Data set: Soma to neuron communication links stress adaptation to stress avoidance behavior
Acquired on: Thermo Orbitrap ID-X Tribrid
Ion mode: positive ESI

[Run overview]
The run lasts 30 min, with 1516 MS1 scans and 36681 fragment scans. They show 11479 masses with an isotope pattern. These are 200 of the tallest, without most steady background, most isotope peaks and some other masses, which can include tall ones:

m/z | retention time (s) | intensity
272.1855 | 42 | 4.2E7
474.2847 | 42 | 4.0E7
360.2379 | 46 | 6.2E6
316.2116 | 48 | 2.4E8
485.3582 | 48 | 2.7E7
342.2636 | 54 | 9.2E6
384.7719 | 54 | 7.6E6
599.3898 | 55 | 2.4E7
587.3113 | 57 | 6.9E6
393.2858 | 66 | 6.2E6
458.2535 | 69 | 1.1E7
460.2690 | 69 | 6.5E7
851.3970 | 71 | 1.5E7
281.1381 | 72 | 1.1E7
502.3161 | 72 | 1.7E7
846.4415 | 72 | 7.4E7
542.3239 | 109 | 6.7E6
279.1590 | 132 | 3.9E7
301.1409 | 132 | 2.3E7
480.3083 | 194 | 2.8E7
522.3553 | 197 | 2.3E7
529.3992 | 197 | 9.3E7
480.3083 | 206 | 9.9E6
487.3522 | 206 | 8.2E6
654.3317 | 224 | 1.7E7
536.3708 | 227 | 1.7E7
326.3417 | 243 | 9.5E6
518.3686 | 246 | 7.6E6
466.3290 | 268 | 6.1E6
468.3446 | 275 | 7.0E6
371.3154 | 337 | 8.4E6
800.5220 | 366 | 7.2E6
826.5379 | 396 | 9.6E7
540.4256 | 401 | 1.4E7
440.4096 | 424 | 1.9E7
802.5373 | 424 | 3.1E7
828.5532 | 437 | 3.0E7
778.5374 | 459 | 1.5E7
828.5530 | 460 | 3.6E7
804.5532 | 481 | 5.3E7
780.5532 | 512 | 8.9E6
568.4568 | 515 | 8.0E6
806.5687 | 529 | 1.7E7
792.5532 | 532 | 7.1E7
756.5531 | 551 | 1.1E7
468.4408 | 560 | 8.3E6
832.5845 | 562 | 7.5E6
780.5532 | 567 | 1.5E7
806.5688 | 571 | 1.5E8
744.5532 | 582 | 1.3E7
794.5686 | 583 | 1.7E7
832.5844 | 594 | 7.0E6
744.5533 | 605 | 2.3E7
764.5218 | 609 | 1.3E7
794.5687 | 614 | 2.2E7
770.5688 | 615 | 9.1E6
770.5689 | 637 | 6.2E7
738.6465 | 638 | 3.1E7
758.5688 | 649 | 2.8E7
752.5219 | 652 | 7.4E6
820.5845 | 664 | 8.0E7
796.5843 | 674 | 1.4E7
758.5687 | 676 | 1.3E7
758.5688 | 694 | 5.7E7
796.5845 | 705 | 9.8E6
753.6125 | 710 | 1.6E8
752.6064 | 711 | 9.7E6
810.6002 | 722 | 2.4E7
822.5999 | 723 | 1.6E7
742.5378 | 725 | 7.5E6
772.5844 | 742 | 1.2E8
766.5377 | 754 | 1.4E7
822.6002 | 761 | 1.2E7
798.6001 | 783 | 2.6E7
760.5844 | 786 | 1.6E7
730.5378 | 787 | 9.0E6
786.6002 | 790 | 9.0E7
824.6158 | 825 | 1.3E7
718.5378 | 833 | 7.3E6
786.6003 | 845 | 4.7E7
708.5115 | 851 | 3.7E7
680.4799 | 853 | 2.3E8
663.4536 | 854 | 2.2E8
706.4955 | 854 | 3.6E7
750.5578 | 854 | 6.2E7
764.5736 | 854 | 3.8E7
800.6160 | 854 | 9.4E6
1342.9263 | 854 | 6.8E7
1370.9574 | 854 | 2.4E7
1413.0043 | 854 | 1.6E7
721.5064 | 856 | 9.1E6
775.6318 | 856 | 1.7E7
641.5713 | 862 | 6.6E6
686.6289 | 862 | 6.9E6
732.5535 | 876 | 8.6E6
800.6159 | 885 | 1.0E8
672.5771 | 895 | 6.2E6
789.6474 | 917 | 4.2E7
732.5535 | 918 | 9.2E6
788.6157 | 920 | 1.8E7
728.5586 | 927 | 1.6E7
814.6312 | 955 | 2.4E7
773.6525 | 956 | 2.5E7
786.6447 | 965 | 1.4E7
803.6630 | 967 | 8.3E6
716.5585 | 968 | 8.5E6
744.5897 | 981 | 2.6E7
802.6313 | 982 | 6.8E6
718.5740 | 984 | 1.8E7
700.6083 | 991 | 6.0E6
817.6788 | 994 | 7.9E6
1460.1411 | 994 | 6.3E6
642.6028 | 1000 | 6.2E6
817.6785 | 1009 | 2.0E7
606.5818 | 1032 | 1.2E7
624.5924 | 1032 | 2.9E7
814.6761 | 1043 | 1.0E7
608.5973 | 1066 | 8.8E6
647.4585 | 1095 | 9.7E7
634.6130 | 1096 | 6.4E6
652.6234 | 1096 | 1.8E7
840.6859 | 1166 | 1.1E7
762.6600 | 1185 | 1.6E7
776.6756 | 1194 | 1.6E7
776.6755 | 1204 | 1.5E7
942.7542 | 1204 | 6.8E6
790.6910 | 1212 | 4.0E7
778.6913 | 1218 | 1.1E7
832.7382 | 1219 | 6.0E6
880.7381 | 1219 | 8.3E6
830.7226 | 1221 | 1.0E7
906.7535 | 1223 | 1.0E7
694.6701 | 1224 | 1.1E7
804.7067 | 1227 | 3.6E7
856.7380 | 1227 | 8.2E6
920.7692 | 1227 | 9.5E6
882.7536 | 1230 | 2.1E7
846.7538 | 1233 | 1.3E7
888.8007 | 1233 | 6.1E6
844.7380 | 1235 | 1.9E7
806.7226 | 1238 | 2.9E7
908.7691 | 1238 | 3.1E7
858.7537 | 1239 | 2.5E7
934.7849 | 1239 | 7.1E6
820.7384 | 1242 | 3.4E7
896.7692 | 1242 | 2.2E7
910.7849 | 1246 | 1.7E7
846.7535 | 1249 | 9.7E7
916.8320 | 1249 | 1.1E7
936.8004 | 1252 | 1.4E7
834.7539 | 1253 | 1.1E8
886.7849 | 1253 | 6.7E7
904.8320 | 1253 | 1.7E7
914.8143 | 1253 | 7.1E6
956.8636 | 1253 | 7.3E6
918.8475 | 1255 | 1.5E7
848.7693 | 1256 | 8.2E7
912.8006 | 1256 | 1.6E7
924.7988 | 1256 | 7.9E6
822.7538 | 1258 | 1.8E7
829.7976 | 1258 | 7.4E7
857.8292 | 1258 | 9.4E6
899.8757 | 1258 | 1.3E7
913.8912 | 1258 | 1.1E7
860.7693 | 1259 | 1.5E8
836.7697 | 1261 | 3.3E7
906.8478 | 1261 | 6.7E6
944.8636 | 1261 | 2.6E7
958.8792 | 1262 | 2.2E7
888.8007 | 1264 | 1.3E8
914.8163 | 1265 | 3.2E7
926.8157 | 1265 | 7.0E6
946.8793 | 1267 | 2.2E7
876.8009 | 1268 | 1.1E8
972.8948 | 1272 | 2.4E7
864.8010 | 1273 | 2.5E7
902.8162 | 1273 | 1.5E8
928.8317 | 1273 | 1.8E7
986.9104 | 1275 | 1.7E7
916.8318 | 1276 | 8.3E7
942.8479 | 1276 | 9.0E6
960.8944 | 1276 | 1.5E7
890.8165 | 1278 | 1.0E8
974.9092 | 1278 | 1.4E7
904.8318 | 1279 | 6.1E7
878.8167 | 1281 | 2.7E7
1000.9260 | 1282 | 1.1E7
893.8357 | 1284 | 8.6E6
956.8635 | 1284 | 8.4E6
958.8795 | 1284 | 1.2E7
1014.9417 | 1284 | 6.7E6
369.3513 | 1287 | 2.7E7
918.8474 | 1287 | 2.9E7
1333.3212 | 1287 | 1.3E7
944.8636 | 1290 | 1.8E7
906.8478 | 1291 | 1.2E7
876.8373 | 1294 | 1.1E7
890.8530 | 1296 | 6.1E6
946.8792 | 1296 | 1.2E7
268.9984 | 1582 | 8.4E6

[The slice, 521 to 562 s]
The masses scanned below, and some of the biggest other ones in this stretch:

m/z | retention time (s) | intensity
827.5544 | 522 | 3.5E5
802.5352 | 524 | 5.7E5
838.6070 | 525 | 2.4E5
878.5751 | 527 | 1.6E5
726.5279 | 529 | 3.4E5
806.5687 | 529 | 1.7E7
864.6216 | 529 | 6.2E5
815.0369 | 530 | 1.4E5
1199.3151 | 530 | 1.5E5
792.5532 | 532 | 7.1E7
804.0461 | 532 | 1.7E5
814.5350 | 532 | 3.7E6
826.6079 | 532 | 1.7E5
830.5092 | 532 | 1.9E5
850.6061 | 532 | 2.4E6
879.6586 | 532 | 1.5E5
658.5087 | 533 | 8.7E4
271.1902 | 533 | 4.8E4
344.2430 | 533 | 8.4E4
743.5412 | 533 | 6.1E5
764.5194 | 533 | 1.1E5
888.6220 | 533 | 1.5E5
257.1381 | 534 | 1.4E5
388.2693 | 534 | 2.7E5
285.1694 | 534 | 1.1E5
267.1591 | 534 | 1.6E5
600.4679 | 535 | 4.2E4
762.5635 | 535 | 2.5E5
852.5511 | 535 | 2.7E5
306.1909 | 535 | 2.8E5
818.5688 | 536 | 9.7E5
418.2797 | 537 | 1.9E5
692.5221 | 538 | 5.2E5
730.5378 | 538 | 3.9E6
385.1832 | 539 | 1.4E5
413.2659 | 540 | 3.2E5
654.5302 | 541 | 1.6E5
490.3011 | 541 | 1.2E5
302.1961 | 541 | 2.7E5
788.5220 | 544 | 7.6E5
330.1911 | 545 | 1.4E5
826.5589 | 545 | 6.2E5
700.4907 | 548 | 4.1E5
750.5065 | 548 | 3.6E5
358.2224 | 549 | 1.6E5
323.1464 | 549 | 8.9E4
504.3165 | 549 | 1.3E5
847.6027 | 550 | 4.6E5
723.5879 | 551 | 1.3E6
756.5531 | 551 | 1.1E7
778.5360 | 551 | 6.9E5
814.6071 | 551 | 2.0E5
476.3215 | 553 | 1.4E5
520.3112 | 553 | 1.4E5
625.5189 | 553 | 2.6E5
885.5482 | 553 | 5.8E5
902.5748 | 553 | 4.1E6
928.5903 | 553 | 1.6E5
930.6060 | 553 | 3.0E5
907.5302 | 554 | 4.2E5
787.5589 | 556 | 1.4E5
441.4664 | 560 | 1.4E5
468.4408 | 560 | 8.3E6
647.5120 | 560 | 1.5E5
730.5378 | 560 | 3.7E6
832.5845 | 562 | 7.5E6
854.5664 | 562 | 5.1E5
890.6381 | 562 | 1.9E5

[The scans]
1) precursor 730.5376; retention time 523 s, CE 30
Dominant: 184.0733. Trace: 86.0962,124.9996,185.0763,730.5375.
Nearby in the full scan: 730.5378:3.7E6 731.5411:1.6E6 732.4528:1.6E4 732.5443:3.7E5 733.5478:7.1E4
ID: Composition C40H77NO8P+; not identified further. Confidence 1.00.
Assigned peaks:
184.0733 = C5H15NO4P+
730.5375 = C40H77NO8P+ (precursor)

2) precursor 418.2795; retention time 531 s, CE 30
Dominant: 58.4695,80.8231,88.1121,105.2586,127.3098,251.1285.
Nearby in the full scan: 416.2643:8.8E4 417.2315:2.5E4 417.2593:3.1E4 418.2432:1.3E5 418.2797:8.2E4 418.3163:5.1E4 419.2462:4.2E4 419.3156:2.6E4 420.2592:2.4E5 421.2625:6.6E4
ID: Ion formula probably C21H40NO7+. This ion alone may not settle the call. Much of the strong signal is not assigned to this ion. The spectrum may be mixed.

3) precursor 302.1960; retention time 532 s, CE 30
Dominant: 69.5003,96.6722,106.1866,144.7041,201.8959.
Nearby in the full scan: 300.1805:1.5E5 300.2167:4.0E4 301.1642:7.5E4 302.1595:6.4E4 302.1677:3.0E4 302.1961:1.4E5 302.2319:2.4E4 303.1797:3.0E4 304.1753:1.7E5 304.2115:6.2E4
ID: Ion formula probably C15H28NO5+. A better scan would help confirm this. Much of the strong signal is not assigned to this ion.

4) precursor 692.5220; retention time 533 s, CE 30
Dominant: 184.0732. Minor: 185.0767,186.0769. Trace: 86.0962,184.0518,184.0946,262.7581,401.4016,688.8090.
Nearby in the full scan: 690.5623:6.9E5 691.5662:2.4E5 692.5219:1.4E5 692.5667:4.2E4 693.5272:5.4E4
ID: Lipid: PC 29:0 (C37H74NO8P, [M+H]+).
Assigned peaks:
184.0732 = C5H15NO4P+

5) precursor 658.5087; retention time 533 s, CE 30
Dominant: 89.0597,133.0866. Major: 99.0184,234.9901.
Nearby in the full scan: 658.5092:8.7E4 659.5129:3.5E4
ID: C33H72NO11+; most likely C33H68O11 as [M+NH4]+. No structure assigned. Confidence 0.87. Likely class: Organooxygen compounds. A better scan would help confirm this.
Assigned peaks:
89.0597 = C4H9O2+
133.0866 = C6H13O3+

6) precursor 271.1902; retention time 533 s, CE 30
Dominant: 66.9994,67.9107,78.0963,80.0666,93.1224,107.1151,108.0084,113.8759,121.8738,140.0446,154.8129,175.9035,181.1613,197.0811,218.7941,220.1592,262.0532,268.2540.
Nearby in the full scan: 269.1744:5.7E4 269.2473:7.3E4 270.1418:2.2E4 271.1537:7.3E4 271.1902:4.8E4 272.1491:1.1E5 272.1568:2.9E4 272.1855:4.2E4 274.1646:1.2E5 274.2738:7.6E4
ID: Ion formula probably C15H27O4+. This ion alone may not settle the call. Much of the strong signal is not assigned to this ion. The spectrum may be mixed.

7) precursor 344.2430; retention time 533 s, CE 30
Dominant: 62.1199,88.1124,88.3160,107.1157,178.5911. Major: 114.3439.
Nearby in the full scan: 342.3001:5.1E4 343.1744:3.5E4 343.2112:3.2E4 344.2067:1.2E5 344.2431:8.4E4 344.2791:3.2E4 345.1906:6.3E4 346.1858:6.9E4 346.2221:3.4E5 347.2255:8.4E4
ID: Composition C18H34NO5+; not identified further. A better scan would help confirm this. Much of the strong signal is not assigned to this ion. The spectrum may be mixed.

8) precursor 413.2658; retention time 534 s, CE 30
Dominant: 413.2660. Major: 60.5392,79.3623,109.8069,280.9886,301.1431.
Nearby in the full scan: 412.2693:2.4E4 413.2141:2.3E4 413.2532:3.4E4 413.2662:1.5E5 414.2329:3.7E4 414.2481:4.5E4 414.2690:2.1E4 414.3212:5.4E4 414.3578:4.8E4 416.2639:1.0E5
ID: Ion formula probably C24H38NaO4+. A better scan would help confirm this.

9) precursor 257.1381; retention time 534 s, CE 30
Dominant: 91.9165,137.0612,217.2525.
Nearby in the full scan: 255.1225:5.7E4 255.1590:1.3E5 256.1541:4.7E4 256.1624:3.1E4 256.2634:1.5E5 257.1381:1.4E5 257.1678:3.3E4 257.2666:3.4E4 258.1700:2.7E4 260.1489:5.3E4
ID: Ion formula probably C13H21O5+. This ion alone may not settle the call. Much of the strong signal is not assigned to this ion.

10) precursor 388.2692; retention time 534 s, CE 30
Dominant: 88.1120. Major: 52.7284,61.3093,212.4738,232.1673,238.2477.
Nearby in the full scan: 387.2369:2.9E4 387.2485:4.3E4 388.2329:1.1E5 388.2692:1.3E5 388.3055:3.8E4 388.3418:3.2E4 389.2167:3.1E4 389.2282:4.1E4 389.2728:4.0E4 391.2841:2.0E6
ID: Ion formula probably C20H38NO6+. A better scan would help confirm this. Confidence 0.77. The spectrum may be mixed.
Assigned peaks:
88.1120 = C5H14N+

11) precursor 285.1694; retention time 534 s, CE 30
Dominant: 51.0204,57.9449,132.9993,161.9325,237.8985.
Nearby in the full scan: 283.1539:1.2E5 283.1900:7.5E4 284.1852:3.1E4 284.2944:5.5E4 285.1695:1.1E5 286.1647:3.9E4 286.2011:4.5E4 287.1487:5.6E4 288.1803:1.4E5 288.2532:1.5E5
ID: Ion formula probably C15H25O5+. This ion alone may not settle the call. Much of the strong signal is not assigned to this ion.

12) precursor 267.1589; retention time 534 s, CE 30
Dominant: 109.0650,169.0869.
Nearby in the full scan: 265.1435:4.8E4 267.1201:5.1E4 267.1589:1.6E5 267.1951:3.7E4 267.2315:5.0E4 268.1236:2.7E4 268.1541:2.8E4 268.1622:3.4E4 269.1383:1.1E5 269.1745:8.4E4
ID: Ion formula probably C15H23O4+. A better scan would help confirm this.

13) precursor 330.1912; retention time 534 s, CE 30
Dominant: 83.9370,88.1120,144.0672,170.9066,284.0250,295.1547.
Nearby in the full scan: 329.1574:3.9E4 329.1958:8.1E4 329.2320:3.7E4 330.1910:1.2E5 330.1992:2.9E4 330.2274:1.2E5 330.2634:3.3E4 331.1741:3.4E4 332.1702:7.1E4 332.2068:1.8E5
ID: Ion formula probably C16H28NO6+. A better scan would help confirm this. Much of the strong signal is not assigned to this ion. The spectrum may be mixed.

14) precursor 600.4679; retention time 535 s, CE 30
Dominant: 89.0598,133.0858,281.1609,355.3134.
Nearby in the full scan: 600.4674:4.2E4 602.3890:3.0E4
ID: Ion formula probably C30H66NO10+. Confidence 0.71. Likely class: Organooxygen compounds.
Assigned peaks:
89.0598 = C4H9O2+
133.0858 = C6H13O3+
281.1609 = C15H23NO4+•

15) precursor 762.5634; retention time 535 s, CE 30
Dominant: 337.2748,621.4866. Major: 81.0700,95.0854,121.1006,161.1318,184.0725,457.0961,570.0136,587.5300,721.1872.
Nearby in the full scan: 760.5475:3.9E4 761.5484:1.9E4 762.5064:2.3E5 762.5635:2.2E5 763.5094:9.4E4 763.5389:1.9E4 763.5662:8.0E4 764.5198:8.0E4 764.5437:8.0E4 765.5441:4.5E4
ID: Small ions: 161.1318 C12H17+, 121.1006 C9H13+, 95.0854 C7H11+, 81.0700 C6H9+. Formula: undetermined. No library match. The spectrum may be mixed.

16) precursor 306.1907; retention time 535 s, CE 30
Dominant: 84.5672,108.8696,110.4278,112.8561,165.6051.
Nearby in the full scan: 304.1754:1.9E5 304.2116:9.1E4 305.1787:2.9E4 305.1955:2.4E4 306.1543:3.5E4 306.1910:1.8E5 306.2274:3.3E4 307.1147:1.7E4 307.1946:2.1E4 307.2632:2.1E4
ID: Ion formula probably C14H28NO6+. A better scan would help confirm this. Much of the strong signal is not assigned to this ion.

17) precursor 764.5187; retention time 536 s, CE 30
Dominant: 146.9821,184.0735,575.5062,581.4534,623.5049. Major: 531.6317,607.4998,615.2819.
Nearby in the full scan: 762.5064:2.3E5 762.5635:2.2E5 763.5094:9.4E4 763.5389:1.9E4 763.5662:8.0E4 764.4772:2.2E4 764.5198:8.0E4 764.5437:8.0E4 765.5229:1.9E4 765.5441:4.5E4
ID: Composition C41H76NNaO8P+; not identified further. A better scan would help confirm this. Confidence 0.95. The spectrum may be mixed.
Assigned peaks:
146.9821 = C2H5NaO4P+
575.5062 = C40H65NO+•

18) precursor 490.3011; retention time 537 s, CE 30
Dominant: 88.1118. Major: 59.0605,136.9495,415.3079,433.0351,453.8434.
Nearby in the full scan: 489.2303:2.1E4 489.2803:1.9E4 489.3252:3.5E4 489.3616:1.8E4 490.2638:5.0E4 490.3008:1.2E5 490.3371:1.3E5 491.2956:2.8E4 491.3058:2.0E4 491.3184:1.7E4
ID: Small ions: 88.1118 C5H14N+, 59.0605 C2H7N2+. Formula: undetermined. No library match. The spectrum may be mixed.

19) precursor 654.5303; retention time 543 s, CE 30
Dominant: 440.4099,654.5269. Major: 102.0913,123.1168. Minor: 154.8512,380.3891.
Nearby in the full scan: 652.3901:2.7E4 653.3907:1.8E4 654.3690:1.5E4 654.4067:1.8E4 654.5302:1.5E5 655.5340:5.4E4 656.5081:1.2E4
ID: C38H72NO7+ fits the precursor's mass; [M+H]+ of C38H71NO7. Structure not assigned.
Assigned peaks:
102.0913 = C5H12NO+
123.1168 = C9H15+
380.3891 = C25H50NO+
440.4099 = C27H54NO3+
654.5269 = C38H72NO7+ (precursor)

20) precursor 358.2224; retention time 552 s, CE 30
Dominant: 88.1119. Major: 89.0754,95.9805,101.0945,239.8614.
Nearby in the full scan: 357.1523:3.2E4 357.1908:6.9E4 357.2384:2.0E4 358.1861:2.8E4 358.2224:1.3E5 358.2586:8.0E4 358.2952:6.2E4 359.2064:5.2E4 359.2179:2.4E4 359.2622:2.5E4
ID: Ion formula probably C18H32NO6+. This ion alone may not settle the call. Much of the strong signal is not assigned to this ion. The spectrum may be mixed.

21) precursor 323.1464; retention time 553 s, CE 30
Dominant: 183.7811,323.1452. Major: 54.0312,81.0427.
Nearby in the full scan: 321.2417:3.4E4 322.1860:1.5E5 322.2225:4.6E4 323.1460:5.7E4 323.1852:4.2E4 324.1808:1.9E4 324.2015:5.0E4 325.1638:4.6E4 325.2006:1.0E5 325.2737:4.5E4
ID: Ion formula probably C15H24NaO6+. This ion alone may not settle the call.

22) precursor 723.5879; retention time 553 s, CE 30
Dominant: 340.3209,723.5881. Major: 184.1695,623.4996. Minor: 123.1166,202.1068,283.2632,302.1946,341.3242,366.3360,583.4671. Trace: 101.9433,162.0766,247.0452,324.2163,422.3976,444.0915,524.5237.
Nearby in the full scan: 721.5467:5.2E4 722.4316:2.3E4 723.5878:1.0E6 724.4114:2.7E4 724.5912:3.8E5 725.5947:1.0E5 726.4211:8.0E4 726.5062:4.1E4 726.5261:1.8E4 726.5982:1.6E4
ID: Ion formula probably C42H79N2O7+. Confidence 0.62.
Assigned peaks:
123.1166 = C9H15+
184.1695 = C11H22NO+
202.1068 = C9H16NO4+
283.2632 = C18H35O2+
340.3209 = C21H42NO2+
366.3360 = C23H44NO2+
583.4671 = C33H63N2O6+
623.4996 = C36H67N2O6+
723.5881 = C42H79N2O7+ (precursor)

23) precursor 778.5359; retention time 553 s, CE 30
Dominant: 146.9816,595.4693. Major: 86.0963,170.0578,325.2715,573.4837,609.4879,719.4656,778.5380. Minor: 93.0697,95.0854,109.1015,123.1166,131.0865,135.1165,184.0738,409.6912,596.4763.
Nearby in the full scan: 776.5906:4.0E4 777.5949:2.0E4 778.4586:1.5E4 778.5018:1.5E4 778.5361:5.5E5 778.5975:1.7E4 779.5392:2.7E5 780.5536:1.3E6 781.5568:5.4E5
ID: C42H78NNaO8P+; most likely C42H78NO8P as [M+Na]+. No structure assigned. A better scan would help confirm this. Confidence 0.88.
Assigned peaks:
86.0963 = C5H12N+
93.0697 = C7H9+
95.0854 = C7H11+
109.1015 = C8H13+
123.1166 = C9H15+
135.1165 = C10H15+
146.9816 = C2H5NaO4P+
325.2715 = C18H38NaO3+
573.4837 = C35H66NaO4+
596.4763 = C33H68NNaO4P+
609.4879 = C40H65O4+
778.5380 = C42H78NNaO8P+ (precursor)

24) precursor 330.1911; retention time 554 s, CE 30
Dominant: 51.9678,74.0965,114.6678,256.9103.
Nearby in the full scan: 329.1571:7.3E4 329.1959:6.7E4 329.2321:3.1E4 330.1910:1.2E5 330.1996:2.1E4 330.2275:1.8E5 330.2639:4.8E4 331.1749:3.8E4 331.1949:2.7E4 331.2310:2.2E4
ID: Ion formula probably C16H28NO6+. A better scan would help confirm this. Much of the strong signal is not assigned to this ion. The spectrum may be mixed.

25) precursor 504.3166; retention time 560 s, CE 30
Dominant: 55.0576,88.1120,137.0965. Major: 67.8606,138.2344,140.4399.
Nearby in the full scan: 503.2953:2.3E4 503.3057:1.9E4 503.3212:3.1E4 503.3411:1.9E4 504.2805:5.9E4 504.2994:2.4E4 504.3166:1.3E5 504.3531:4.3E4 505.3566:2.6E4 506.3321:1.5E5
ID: Tentatively Pederin, C=C1CC(OC)(C(O)C(=O)NC(OC)C2CC(O)C(C)(C)C(CC(COC)OC)O2)OC(C)C1C (C25H45NO9, [M+H]+). Much of the strong signal is not assigned to this ion. The spectrum may be mixed.

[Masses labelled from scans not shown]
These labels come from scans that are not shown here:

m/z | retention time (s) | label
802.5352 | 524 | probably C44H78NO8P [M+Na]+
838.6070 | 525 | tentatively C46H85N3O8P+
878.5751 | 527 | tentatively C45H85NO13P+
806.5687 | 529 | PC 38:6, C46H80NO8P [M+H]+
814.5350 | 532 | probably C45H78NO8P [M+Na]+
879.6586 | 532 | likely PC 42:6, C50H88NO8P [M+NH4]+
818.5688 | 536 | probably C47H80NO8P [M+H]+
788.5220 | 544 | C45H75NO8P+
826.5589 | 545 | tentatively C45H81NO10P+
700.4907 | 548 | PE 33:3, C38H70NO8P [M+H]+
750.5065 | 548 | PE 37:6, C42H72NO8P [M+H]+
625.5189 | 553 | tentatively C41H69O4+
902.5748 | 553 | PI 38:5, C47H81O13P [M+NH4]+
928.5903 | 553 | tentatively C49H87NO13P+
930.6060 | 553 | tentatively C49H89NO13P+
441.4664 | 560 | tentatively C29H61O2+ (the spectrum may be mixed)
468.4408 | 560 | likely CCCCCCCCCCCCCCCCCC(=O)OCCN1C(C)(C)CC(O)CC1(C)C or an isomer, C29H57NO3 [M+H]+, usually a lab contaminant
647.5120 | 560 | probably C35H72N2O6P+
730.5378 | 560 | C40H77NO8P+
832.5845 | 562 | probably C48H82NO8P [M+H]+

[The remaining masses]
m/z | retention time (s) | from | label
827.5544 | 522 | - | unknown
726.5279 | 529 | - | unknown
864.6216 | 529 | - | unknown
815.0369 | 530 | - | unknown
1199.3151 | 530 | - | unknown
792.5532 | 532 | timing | probably [M+H]+ of the molecule that gives 814.5350 (C45H78NO8P)
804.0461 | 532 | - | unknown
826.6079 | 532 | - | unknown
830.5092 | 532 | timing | probably [M+K]+ of the molecule that gives 814.5350 (C45H78NO8P)
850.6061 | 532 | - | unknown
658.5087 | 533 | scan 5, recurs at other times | probably C33H68O11 [M+NH4]+ (perhaps background, or a peak's tail)
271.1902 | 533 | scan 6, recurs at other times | tentatively C15H27O4+ (the spectrum may be mixed) (perhaps background, or a peak's tail)
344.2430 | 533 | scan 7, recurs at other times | probably C18H34NO5+ (the spectrum may be mixed) (perhaps background, or a peak's tail)
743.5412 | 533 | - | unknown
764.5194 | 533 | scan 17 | probably C41H76NNaO8P+ (the spectrum may be mixed)
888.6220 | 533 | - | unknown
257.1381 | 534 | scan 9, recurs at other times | tentatively C13H21O5+ (the spectrum may be mixed) (perhaps background, or a peak's tail)
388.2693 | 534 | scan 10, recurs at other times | tentatively C20H38NO6+ (the spectrum may be mixed) (perhaps background, or a peak's tail)
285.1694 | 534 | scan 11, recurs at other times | tentatively C15H25O5+ (the spectrum may be mixed) (perhaps background, or a peak's tail)
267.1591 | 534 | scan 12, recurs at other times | tentatively C15H23O4+ (perhaps background, or a peak's tail)
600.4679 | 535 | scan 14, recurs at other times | tentatively C30H66NO10+ (perhaps background, or a peak's tail)
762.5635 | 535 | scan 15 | unknown
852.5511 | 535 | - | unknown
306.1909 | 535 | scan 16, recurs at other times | tentatively C14H28NO6+ (the spectrum may be mixed) (perhaps background, or a peak's tail)
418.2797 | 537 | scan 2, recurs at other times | tentatively C21H40NO7+ (the spectrum may be mixed) (perhaps background, or a peak's tail)
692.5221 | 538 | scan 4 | PC 29:0, C37H74NO8P [M+H]+
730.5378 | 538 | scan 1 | C40H77NO8P+
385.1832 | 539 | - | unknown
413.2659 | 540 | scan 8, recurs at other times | tentatively C24H38NaO4+ (perhaps background, or a peak's tail)
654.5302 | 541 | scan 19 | probably C38H71NO7 [M+H]+
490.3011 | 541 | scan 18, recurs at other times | unknown (perhaps background, or a peak's tail)
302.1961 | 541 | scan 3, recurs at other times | tentatively C15H28NO5+ (the spectrum may be mixed) (perhaps background, or a peak's tail)
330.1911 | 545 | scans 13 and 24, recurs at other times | tentatively C16H28NO6+ (the spectrum may be mixed) (perhaps background, or a peak's tail)
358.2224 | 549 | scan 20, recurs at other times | tentatively C18H32NO6+ (the spectrum may be mixed) (perhaps background, or a peak's tail)
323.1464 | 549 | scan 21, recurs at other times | tentatively C15H24NaO6+ (perhaps background, or a peak's tail)
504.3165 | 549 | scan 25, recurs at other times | tentatively Pederin, C25H45NO9 [M+H]+ (the spectrum may be mixed) (perhaps background, or a peak's tail)
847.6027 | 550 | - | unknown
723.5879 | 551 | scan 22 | tentatively C42H79N2O7+
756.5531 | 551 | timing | probably [M+H]+ of the molecule that gives 778.5360 (C42H78NO8P)
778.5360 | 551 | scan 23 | probably C42H78NO8P [M+Na]+
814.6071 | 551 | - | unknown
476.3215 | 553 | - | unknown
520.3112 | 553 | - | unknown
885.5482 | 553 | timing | probably [M+H]+ of the molecule that gives 902.5748 (PI 38:5)
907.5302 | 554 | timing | probably [M+Na]+ of the molecule that gives 902.5748 (PI 38:5)
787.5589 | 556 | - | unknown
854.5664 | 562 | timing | probably [M+Na]+ of the molecule that gives 832.5845 (C48H82NO8P)
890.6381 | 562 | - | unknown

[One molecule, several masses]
- At 532 s, 3 masses probably come from one molecule, C45H78NO8P: 814.5350 [M+Na]+, 792.5532 [M+H]+ and 830.5092 [M+K]+.
- At 551 s, 2 masses probably come from one molecule, C42H78NO8P: 778.5360 [M+Na]+ and 756.5531 [M+H]+.
- At 553 s, 3 masses probably come from one molecule, PI 38:5 (C47H81O13P): 902.5748 [M+NH4]+, 885.5482 [M+H]+ and 907.5302 [M+Na]+.
- At 562 s, 2 masses probably come from one molecule, C48H82NO8P: 832.5845 [M+H]+ and 854.5664 [M+Na]+.